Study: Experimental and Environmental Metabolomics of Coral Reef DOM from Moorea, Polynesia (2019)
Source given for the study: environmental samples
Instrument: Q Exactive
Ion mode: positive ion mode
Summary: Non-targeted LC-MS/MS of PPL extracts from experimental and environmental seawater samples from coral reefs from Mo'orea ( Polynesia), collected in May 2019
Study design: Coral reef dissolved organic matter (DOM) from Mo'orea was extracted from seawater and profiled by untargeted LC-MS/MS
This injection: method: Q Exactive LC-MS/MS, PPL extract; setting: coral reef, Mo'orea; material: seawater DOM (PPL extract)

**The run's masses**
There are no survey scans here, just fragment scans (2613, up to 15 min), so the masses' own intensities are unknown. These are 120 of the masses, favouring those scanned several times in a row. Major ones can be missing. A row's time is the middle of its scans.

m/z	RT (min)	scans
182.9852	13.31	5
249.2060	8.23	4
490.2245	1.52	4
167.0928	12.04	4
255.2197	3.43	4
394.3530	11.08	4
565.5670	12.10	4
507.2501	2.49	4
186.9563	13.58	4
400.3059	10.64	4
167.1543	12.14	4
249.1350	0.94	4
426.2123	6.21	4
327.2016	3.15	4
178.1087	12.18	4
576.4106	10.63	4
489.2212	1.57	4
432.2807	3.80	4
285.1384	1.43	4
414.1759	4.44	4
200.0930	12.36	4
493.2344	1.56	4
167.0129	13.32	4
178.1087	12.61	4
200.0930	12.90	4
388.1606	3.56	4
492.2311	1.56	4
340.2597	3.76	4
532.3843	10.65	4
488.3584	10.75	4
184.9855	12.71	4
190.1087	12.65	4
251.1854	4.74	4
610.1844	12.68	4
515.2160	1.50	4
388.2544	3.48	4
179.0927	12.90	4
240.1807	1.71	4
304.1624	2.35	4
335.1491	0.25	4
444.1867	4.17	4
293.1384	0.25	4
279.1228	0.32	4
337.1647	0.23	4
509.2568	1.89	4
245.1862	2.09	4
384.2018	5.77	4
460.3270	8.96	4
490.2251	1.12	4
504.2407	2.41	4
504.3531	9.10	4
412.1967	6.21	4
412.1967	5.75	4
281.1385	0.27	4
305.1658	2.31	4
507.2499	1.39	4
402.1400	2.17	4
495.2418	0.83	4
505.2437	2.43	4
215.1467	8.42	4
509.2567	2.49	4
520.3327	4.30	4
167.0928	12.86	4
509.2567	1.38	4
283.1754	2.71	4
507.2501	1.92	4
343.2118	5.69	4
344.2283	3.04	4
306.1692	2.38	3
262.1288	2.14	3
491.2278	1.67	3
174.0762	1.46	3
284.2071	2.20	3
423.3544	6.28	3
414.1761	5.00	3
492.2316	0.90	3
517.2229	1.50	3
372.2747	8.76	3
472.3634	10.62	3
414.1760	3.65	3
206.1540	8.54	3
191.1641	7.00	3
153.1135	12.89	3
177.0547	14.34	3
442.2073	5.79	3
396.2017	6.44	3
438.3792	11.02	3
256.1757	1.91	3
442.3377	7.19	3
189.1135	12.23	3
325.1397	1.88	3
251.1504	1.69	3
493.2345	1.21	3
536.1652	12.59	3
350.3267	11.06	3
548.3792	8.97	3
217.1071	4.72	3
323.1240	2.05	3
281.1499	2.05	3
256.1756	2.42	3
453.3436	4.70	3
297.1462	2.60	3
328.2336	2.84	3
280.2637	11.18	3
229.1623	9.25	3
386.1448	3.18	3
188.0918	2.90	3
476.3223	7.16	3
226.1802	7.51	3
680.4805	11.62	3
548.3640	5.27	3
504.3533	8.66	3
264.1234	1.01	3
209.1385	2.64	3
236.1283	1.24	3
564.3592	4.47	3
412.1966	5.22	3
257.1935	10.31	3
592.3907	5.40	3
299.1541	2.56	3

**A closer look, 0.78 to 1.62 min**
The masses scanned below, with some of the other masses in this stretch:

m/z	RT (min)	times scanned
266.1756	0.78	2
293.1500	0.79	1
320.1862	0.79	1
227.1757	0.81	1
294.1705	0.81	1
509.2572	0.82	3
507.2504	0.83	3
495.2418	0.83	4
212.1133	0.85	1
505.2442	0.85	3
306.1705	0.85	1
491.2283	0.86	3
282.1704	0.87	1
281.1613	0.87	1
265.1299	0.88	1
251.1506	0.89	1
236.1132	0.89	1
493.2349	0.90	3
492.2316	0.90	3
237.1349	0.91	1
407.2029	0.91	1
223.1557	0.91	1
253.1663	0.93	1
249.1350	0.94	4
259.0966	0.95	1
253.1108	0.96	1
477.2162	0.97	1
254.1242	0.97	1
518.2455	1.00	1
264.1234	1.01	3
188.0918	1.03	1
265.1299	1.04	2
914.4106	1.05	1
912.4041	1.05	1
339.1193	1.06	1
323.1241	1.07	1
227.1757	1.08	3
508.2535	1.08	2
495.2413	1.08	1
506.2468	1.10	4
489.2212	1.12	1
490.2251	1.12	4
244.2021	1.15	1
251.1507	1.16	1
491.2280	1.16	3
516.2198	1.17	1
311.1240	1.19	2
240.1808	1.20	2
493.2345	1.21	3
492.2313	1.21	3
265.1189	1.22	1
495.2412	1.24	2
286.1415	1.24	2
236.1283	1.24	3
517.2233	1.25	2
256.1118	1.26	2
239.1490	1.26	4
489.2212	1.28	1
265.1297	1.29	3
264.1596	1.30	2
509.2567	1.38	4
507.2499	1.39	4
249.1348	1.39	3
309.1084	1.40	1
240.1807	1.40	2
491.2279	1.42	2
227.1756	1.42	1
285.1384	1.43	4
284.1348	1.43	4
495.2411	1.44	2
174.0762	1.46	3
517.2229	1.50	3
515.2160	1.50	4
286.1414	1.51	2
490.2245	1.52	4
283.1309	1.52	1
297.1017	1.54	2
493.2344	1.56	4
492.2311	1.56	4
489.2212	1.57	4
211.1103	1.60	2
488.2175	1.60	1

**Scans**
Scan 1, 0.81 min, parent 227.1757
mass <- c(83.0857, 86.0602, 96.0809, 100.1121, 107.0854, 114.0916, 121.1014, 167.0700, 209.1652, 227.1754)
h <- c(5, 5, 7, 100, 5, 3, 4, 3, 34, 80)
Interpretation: Ion formula C12H23N2O2+; adduct and structure open. Confidence 1.00.
Annotated peaks:
  83.0857: C6H11+
  86.0602: C4H8NO+
  96.0809: C6H10N+
  100.1121: C6H14N+
  107.0854: C8H11+
  121.1014: C9H13+
  209.1652: C12H21N2O+ loss of H2O
  227.1754: C12H23N2O2+ precursor

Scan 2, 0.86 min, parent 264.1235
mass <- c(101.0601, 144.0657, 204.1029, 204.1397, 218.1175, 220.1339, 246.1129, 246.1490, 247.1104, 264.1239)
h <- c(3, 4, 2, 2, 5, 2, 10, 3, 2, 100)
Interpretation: Ion formula C14H18NO4+; adduct and structure open. Confidence 1.00.
Annotated peaks:
  101.0601: C5H9O2+
  144.0657: C6H10NO3+
  204.1029: C12H14NO2+ loss of C2H4O2
  218.1175: C13H16NO2+ loss of CH2O2
  220.1339: C13H18NO2+ loss of CO2
  246.1129: C14H16NO3+ loss of H2O
  264.1239: C14H18NO4+ precursor

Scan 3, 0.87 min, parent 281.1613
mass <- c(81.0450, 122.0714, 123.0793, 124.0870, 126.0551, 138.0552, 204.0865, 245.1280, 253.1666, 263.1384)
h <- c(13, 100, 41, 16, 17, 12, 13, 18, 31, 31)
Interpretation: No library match. Tentative formulas, best first: C13H21N4O3+, score 0.09. Mass differences fit CO to 253.1666. Small ions: 138.0552 C7H8NO2+, 126.0551 C6H8NO2+, 124.0870 C6H10N3+, 122.0714 C6H8N3+, 81.0450 C4H5N2+.

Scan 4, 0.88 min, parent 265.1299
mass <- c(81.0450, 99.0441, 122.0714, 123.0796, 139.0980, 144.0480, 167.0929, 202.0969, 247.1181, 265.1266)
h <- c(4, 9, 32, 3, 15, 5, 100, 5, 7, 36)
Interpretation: Likely formula C12H16N4O3 ([M+H]+, ion C12H17N4O3+). Confidence 0.74.
Annotated peaks:
  81.0450: C4H5N2+
  99.0441: C5H7O2+
  122.0714: C6H8N3+
  139.0980: C6H11N4+
  167.0929: C7H11N4O+ loss of C5H6O2
  202.0969: C11H12N3O+ loss of CH5NO2
  265.1266: C12H17N4O3+ precursor

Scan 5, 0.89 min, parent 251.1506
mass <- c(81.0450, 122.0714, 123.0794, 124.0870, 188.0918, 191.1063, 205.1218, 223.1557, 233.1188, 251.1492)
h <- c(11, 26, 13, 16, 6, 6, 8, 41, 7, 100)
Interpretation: Ion formula probably C12H19N4O2+. A better scan would help confirm this. Confidence 0.83.
Possible structures for C12H18N4O2 [M+H]+ (probability):
  CC(=CCCO)N(C=O)Cc1cnc(C)nc1N: 21%
  CCC(=O)C(C)N(C=O)Cc1cnc(C)nc1N (in silico): 4%
  something else: 75%
Annotated peaks:
  81.0450: C4H5N2+
  122.0714: C6H8N3+
  123.0794: C6H9N3+•
  124.0870: C6H10N3+
  205.1218: C11H15N3O+•
  223.1557: C11H19N4O+ loss of CO
  251.1492: C12H19N4O2+ precursor

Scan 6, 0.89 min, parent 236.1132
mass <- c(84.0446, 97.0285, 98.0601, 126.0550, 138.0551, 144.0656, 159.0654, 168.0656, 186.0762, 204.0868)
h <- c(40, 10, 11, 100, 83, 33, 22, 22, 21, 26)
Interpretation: [M+H]+ of C9H17NO6; probably Methyl 2-acetamido-2-deoxy-glucopyranoside, COC1OC(CO)C(O)C(O)C1NC(C)=O or a near isomer. Confidence 0.81. Class: Organooxygen compounds.
Possible structures for C9H17NO6 [M+H]+ (probability):
  Methyl 2-acetamido-2-deoxy-glucopyranoside, COC1OC(CO)C(O)C(O)C1NC(C)=O: 29%
  COC1OC(CO)C(O)C(NC(C)=O)C1O: 4%
  COC1OC(C(O)CO)C(O)C1NC(C)=O: 3%
  something else: 64%
Annotated peaks:
  84.0446: C4H6NO+
  97.0285: C5H5O2+
  98.0601: C5H8NO+
  126.0550: C6H8NO2+
  138.0551: C7H8NO2+
  144.0656: C6H10NO3+ loss of C3H8O3
  159.0654: C7H11O4+ loss of C2H7NO2
  168.0656: C8H10NO3+
  186.0762: C8H12NO4+
  204.0868: C8H14NO5+ loss of CH4O

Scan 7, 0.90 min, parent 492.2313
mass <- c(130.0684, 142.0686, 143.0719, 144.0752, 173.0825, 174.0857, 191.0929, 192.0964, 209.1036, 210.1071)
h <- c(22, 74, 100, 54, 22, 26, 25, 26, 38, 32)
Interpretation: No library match. Formula: undetermined. Small ions: 173.0825 C9H9N4+.

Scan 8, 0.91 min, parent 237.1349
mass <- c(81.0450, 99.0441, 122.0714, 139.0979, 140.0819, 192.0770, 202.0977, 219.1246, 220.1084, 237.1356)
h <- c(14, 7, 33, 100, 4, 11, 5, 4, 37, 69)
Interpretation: Ion formula probably C11H17N4O2+. This ion alone may not settle the call. Confidence 0.70.
Annotated peaks:
  81.0450: C4H5N2+
  99.0441: C5H7O2+
  122.0714: C6H8N3+
  139.0979: C6H11N4+ loss of C5H6O2
  192.0770: C9H10N3O2+ loss of C2H7N
  202.0977: C11H12N3O+ loss of H2O + NH3
  219.1246: C11H15N4O+ loss of H2O
  220.1084: C11H14N3O2+ loss of NH3
  237.1356: C11H17N4O2+ precursor

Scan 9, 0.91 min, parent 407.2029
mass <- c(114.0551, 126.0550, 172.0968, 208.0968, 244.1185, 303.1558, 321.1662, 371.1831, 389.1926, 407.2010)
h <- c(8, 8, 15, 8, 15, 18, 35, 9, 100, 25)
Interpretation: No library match. Tentative formulas, best first: C17H31N2O9+, score 0.84. The first would be C17H30N2O9 as [M+H]+. If C17H31N2O9+: fragment formulas: 389.1926 C17H29N2O8+, 321.1662 C13H25N2O7+, 303.1558 C13H23N2O6+, 244.1185 C11H18NO5+, 208.0968 C11H14NO3+, 172.0968 C8H14NO3+, 126.0550 C6H8NO2+, 114.0551 C5H8NO2+. Mass differences fit H2O to 389.1926.

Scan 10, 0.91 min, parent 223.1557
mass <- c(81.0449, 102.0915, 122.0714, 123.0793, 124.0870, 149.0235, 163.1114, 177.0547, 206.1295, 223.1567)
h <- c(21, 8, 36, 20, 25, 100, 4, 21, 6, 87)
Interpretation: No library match. Formula: undetermined. Small ions: 124.0870 C6H10N3+, 122.0714 C6H8N3+, 102.0915 C5H12NO+, 81.0449 C4H5N2+.

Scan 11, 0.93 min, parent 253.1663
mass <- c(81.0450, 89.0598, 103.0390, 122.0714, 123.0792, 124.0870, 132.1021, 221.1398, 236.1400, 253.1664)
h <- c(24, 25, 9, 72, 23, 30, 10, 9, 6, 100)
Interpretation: Ion formula C12H21N4O2+; adduct and structure open. Confidence 0.99.
Annotated peaks:
  81.0450: C4H5N2+
  122.0714: C6H8N3+
  123.0792: C6H9N3+•
  124.0870: C6H10N3+
  132.1021: C6H14NO2+
  236.1400: C12H18N3O2+ loss of NH3
  253.1664: C12H21N4O2+ precursor

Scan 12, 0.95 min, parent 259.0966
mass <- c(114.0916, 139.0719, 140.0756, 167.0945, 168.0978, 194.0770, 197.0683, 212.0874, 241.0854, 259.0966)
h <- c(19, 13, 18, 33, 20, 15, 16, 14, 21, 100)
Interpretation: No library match. Formula: undetermined. Mass differences fit H2O to 241.0854. Small ions: 114.0916 C6H12NO+.

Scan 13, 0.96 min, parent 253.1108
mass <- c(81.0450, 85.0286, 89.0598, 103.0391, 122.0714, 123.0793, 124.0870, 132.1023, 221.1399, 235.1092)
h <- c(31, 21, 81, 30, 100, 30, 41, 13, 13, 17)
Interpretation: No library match. Formula: undetermined. Small ions: 124.0870 C6H10N3+, 122.0714 C6H8N3+, 103.0391 C4H7O3+, 89.0598 C4H9O2+, 81.0450 C4H5N2+.

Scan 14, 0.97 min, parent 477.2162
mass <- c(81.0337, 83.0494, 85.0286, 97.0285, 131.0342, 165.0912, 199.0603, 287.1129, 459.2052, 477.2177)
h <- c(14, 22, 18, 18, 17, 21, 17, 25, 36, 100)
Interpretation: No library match. Tentative formulas, best first: C22H39O7P2+, score 0.72; C22H37O9S+, score 0.11. The first would be C22H38O7P2 as [M+H]+. If C22H39O7P2+: assigned product ions: 459.2052 C22H37O6P2+, 165.0912 C10H13O2+, 131.0342 C5H7O4+, 97.0285 C5H5O2+, 85.0286 C4H5O2+, 83.0494 C5H7O+, 81.0337 C5H5O+. Mass differences fit H2O to 459.2052.

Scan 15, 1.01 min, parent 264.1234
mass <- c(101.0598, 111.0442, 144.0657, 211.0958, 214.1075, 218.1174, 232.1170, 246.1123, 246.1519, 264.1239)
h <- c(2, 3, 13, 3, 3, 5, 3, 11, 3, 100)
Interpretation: Ion formula C14H18NO4+; adduct and structure open. Confidence 1.00.
Annotated peaks:
  101.0598: C5H9O2+
  111.0442: C6H7O2+
  144.0657: C6H10NO3+
  211.0958: C11H15O4+ loss of C3H3N
  214.1075: C10H16NO4+ loss of C4H2
  218.1174: C13H16NO2+ loss of CH2O2
  246.1123: C14H16NO3+ loss of H2O
  264.1239: C14H18NO4+ precursor

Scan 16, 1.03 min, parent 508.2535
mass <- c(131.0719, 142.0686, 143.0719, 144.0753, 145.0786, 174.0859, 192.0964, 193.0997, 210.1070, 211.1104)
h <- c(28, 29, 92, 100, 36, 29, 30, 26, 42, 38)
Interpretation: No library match. Formula: undetermined.

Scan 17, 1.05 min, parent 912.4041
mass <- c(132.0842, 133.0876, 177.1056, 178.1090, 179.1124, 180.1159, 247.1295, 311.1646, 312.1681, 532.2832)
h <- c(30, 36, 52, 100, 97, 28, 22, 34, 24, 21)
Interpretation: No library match. Formula: undetermined.

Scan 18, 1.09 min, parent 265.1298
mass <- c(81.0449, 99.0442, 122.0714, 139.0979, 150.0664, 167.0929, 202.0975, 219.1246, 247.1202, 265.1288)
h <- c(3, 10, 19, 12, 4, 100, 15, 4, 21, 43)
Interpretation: Likely formula C12H16N4O3 ([M+H]+, ion C12H17N4O3+). Confidence 0.76.
Annotated peaks:
  99.0442: C5H7O2+
  122.0714: C6H8N3+
  139.0979: C6H11N4+
  167.0929: C7H11N4O+ loss of C5H6O2
  202.0975: C11H12N3O+ loss of CH5NO2
  265.1288: C12H17N4O3+ precursor

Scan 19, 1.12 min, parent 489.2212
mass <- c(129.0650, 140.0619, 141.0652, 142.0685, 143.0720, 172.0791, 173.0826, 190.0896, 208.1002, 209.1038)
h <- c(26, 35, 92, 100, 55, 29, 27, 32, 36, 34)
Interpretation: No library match. Formula: undetermined. Small ions: 173.0826 C9H9N4+.

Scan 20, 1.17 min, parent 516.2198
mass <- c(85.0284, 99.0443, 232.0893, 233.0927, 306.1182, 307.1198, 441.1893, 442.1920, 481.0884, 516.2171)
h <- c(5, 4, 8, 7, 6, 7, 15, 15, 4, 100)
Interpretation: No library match. Formula: undetermined. Small ions: 99.0443 C5H7O2+, 85.0284 C4H5O2+.

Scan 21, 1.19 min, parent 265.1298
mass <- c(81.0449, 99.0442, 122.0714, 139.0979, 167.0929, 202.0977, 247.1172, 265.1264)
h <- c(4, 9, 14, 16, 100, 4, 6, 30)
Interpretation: Likely formula C12H16N4O3 ([M+H]+, ion C12H17N4O3+). Confidence 0.76.
Annotated peaks:
  81.0449: C4H5N2+
  99.0442: C5H7O2+
  122.0714: C6H8N3+
  139.0979: C6H11N4+
  167.0929: C7H11N4O+ loss of C5H6O2
  202.0977: C11H12N3O+ loss of CH5NO2

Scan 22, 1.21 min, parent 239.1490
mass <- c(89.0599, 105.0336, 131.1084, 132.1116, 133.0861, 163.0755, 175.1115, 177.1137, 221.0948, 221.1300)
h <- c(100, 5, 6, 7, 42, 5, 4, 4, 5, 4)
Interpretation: [M+H]+ of C10H22O6, probably pentaethylene glycol, OCCOCCOCCOCCOCCO. Confidence 0.80. Class: Organooxygen compounds.
Possible structures for C10H22O6 [M+H]+ (probability):
  pentaethylene glycol, OCCOCCOCCOCCOCCO: 80%
  something else: 20%
Annotated peaks:
  89.0599: C4H9O2+
  105.0336: C7H5O+
  133.0861: C6H13O3+

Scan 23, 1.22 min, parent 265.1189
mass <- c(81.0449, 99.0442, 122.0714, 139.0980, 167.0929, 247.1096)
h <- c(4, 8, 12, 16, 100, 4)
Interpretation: Ion formula C13H17N2O4+; adduct and structure open. A better scan would help confirm this.

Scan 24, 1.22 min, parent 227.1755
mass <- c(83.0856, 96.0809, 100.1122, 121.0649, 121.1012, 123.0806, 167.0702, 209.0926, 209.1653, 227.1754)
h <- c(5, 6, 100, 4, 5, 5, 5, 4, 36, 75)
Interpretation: Ion formula C12H23N2O2+; adduct and structure open. Confidence 0.93.
Annotated peaks:
  83.0856: C6H11+
  96.0809: C6H10N+
  100.1122: C6H14N+
  121.0649: C8H9O+
  121.1012: C9H13+
  123.0806: C8H11O+
  209.1653: C12H21N2O+ loss of H2O
  227.1754: C12H23N2O2+ precursor

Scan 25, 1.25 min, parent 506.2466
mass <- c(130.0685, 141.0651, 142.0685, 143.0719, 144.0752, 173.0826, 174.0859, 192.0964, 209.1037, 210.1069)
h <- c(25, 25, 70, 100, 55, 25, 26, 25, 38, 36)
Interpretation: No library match. Formula: undetermined. Small ions: 173.0826 C9H9N4+.

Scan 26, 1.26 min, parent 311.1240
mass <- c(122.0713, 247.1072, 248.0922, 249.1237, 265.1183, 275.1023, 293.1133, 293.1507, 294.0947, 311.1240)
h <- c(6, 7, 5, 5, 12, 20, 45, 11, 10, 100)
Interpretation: Ion formula C14H19N2O6+; adduct and structure open. Confidence 1.00.
Annotated peaks:
  247.1072: C13H15N2O3+ loss of CH2O2 + H2O
  248.0922: C13H14NO4+ loss of CH5NO2
  249.1237: C13H17N2O3+ loss of CH2O3
  265.1183: C13H17N2O4+ loss of CH2O2
  275.1023: C14H15N2O4+ loss of 2 H2O
  293.1133: C14H17N2O5+ loss of H2O
  311.1240: C14H19N2O6+ precursor

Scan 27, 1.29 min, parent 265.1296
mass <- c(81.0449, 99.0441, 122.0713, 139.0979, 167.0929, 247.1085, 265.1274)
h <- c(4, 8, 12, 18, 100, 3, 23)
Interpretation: Likely formula C12H16N4O3 ([M+H]+, ion C12H17N4O3+). Confidence 0.75.
Annotated peaks:
  81.0449: C4H5N2+
  99.0441: C5H7O2+
  122.0713: C6H8N3+
  139.0979: C6H11N4+
  167.0929: C7H11N4O+ loss of C5H6O2
  265.1274: C12H17N4O3+ precursor

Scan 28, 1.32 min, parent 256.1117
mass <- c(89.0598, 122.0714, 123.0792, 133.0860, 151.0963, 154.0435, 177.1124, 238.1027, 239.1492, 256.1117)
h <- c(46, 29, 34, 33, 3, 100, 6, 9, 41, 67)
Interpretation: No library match. Formula: undetermined. Small ions: 122.0714 C6H8N3+, 89.0598 C4H9O2+.

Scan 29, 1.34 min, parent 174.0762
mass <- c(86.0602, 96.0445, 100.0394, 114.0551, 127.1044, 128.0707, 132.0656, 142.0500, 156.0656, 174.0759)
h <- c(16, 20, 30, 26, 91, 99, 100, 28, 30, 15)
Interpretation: Likely formula C7H11NO4 ([M+H]+, ion C7H12NO4+). Confidence 0.97.
Annotated peaks:
  86.0602: C4H8NO+ loss of C3H4O3
  96.0445: C5H6NO+ loss of C2H6O3
  100.0394: C4H6NO2+ loss of C3H6O2
  114.0551: C5H8NO2+ loss of C2H4O2
  128.0707: C6H10NO2+ loss of CH2O2
  132.0656: C5H10NO3+ loss of C2H2O
  142.0500: C6H8NO3+ loss of CH4O
  156.0656: C7H10NO3+ loss of H2O
  174.0759: C7H12NO4+ precursor

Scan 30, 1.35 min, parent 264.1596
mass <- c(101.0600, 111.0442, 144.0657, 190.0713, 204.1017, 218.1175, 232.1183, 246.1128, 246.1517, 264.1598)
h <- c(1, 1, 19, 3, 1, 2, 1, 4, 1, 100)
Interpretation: Ion formula probably C15H22NO3+. Confidence 0.76.
Annotated peaks:
  101.0600: C5H9O2+
  111.0442: C6H7O2+
  144.0657: C6H10NO3+
  204.1017: C12H14NO2+ loss of C3H8O
  218.1175: C13H16NO2+ loss of C2H6O
  264.1598: C15H22NO3+ precursor

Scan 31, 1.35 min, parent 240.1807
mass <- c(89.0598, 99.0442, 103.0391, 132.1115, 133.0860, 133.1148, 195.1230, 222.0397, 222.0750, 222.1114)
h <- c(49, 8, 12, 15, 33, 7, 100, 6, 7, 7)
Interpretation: Likely formula C10H22O5 ([M+NH4]+, ion C10H26NO5+). Confidence 0.90.
Possible structures for C10H22O5 [M+NH4]+ (probability):
  3,6,9,12-Tetraoxatetradecan-1-ol, CCOCCOCCOCCOCCO: 43%
  something else: 57%
Annotated peaks:
  89.0598: C4H9O2+
  99.0442: C5H7O2+
  103.0391: C4H7O3+
  195.1230: C8H19O5+ loss of C2H7N

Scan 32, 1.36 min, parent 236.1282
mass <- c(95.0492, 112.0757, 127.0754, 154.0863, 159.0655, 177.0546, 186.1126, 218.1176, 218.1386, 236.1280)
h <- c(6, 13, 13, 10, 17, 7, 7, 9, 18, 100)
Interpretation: Ion formula probably C13H18NO3+. Confidence 0.82.
Annotated peaks:
  95.0492: C6H7O+
  112.0757: C6H10NO+
  127.0754: C7H11O2+
  154.0863: C8H12NO2+ loss of C5H6O
  177.0546: C10H9O3+ loss of C3H9N
  186.1126: C9H16NO3+ loss of C4H2
  218.1176: C13H16NO2+ loss of H2O
  236.1280: C13H18NO3+ precursor

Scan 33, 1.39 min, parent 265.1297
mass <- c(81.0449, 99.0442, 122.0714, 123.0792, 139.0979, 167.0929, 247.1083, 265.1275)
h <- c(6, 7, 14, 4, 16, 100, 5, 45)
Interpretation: Ion formula C12H17N4O3+; adduct and structure open. Confidence 1.00.
Annotated peaks:
  81.0449: C4H5N2+
  99.0442: C5H7O2+
  122.0714: C6H8N3+
  139.0979: C6H11N4+
  167.0929: C7H11N4O+ loss of C5H6O2
  265.1275: C12H17N4O3+ precursor

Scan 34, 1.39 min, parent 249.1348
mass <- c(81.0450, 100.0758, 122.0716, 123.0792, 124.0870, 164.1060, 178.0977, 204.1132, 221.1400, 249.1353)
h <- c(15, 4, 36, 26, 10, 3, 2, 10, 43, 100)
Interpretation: Likely formula C12H16N4O2 ([M+H]+, ion C12H17N4O2+). Confidence 0.85. Class: Diazines.
Possible structures for C12H16N4O2 [M+H]+ (probability):
  CC(=CC=CO)N(C=O)Cc1cnc(C)nc1N (in silico): 13%
  something else: 87%
Annotated peaks:
  81.0450: C4H5N2+
  100.0758: C5H10NO+
  122.0716: C6H8N3+
  123.0792: C6H9N3+•
  124.0870: C6H10N3+
  178.0977: C9H12N3O+ loss of C3H5NO
  204.1132: C11H14N3O+ loss of CH3NO
  249.1353: C12H17N4O2+ precursor

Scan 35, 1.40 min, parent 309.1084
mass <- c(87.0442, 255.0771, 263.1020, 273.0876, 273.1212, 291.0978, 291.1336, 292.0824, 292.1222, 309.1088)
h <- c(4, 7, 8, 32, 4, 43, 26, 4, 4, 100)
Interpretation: Likely formula C14H16N2O6 ([M+H]+, ion C14H17N2O6+). Confidence 0.84.
Annotated peaks:
  87.0442: C4H7O2+
  255.0771: C14H11N2O3+ loss of 3 H2O
  263.1020: C13H15N2O4+ loss of CH2O2
  273.0876: C14H13N2O4+ loss of 2 H2O
  291.0978: C14H15N2O5+ loss of H2O
  292.0824: C14H14NO6+ loss of NH3
  309.1088: C14H17N2O6+ precursor

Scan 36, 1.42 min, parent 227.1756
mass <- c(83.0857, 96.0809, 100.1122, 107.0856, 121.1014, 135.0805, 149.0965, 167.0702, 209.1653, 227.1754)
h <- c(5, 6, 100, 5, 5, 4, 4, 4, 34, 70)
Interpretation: Ion formula C12H23N2O2+; adduct and structure open. Confidence 0.96.
Annotated peaks:
  83.0857: C6H11+
  96.0809: C6H10N+
  100.1122: C6H14N+
  107.0856: C8H11+
  121.1014: C9H13+
  135.0805: C9H11O+
  209.1653: C12H21N2O+ loss of H2O
  227.1754: C12H23N2O2+ precursor

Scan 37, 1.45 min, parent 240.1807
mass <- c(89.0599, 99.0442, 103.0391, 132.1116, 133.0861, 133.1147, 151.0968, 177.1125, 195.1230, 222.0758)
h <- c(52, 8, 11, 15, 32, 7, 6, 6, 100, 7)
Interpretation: Likely formula C10H22O5 ([M+NH4]+, ion C10H26NO5+). Confidence 0.91. Class: Organooxygen compounds.
Possible structures for C10H22O5 [M+NH4]+ (probability):
  3,6,9,12-Tetraoxatetradecan-1-ol, CCOCCOCCOCCOCCO: 43%
  something else: 57%
Annotated peaks:
  89.0599: C4H9O2+
  99.0442: C5H7O2+
  103.0391: C4H7O3+
  151.0968: C6H15O4+ loss of C4H11NO
  177.1125: C8H17O4+
  195.1230: C8H19O5+ loss of C2H7N

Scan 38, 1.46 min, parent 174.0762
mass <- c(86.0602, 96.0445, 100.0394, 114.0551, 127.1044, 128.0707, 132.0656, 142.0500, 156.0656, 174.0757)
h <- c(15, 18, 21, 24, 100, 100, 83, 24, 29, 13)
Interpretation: Likely formula C7H11NO4 ([M+H]+, ion C7H12NO4+). Confidence 0.97.
Annotated peaks:
  86.0602: C4H8NO+ loss of C3H4O3
  96.0445: C5H6NO+ loss of C2H6O3
  100.0394: C4H6NO2+ loss of C3H6O2
  114.0551: C5H8NO2+ loss of C2H4O2
  128.0707: C6H10NO2+ loss of CH2O2
  132.0656: C5H10NO3+ loss of C2H2O
  142.0500: C6H8NO3+ loss of CH4O
  156.0656: C7H10NO3+ loss of H2O
  174.0757: C7H12NO4+ precursor

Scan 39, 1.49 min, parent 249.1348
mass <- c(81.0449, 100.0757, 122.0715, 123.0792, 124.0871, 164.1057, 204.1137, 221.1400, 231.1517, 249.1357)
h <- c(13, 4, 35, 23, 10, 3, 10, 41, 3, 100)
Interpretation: Likely formula C12H16N4O2 ([M+H]+, ion C12H17N4O2+). Confidence 0.84. Class: Diazines.
Possible structures for C12H16N4O2 [M+H]+ (probability):
  CC(=CC=CO)N(C=O)Cc1cnc(C)nc1N (in silico): 13%
  something else: 87%
Annotated peaks:
  81.0449: C4H5N2+
  100.0757: C5H10NO+
  122.0715: C6H8N3+
  123.0792: C6H9N3+•
  124.0871: C6H10N3+
  204.1137: C11H14N3O+ loss of CH3NO
  249.1357: C12H17N4O2+ precursor

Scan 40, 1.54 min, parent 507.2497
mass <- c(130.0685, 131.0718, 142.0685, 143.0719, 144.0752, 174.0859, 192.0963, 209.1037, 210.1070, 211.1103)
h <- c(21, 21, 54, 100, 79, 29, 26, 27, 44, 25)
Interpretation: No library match. Formula: undetermined.

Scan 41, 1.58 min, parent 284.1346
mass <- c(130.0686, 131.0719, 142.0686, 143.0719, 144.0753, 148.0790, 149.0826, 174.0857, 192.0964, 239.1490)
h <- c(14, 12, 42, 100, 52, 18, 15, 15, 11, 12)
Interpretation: Ion formula probably C10H22NO8+. A better scan would help confirm this.

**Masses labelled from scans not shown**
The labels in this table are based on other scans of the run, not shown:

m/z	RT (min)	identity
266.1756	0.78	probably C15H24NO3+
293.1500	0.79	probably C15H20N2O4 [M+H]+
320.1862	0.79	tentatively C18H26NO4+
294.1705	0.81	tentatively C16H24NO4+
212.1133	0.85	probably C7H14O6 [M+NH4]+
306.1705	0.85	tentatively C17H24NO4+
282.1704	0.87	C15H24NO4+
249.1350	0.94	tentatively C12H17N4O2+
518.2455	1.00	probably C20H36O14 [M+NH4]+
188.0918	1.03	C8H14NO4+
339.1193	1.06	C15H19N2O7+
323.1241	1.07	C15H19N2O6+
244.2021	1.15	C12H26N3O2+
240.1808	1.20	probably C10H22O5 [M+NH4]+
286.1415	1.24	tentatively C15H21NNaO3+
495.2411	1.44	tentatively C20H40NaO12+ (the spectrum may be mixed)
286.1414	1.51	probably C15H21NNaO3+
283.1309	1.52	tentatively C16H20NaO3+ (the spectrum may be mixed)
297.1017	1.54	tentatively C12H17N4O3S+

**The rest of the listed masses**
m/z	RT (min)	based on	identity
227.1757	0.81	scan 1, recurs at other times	C12H23N2O2+ (perhaps background, or a peak's tail)
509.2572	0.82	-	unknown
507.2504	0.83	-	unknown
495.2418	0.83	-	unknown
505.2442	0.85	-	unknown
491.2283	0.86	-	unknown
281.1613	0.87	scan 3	unknown
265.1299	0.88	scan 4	probably C12H16N4O3 [M+H]+
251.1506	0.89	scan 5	tentatively C12H19N4O2+
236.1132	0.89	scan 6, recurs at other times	likely Methyl 2-acetamido-2-deoxy-glucopyranoside or an isomer, C9H17NO6 [M+H]+ (perhaps background, or a peak's tail)
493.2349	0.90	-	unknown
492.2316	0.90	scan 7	unknown
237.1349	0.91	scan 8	tentatively C11H17N4O2+
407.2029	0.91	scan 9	unknown
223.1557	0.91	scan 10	unknown
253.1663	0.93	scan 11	C12H21N4O2+
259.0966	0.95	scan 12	unknown
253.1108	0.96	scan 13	unknown
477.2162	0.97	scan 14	unknown
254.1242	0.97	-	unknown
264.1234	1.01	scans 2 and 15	C14H18NO4+
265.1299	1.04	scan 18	probably C12H16N4O3 [M+H]+
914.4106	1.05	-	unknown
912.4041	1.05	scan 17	unknown
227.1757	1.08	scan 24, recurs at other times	C12H23N2O2+ (perhaps background, or a peak's tail)
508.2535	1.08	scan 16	unknown
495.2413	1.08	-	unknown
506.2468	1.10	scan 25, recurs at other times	unknown (perhaps background, or a peak's tail)
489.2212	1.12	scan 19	unknown
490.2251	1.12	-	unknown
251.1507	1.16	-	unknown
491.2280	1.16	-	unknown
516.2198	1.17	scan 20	unknown
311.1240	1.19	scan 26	C14H19N2O6+
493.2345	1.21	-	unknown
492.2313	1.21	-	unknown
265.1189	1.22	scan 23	probably C13H17N2O4+
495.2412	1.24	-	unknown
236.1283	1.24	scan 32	tentatively C13H18NO3+
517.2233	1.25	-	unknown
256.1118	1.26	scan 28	unknown
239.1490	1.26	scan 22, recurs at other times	likely pentaethylene glycol, C10H22O6 [M+H]+, usually a lab contaminant (perhaps background, or a peak's tail)
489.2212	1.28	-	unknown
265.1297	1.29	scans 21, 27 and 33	probably C12H16N4O3 [M+H]+
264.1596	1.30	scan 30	tentatively C15H22NO3+
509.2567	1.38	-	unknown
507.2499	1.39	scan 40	unknown
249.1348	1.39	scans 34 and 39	probably C12H16N4O2 [M+H]+
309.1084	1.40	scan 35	probably C14H16N2O6 [M+H]+
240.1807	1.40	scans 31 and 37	probably C10H22O5 [M+NH4]+
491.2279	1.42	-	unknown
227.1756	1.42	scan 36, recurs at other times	C12H23N2O2+ (perhaps background, or a peak's tail)
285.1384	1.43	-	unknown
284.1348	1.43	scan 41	tentatively C10H22NO8+
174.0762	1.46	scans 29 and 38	probably C7H11NO4 [M+H]+
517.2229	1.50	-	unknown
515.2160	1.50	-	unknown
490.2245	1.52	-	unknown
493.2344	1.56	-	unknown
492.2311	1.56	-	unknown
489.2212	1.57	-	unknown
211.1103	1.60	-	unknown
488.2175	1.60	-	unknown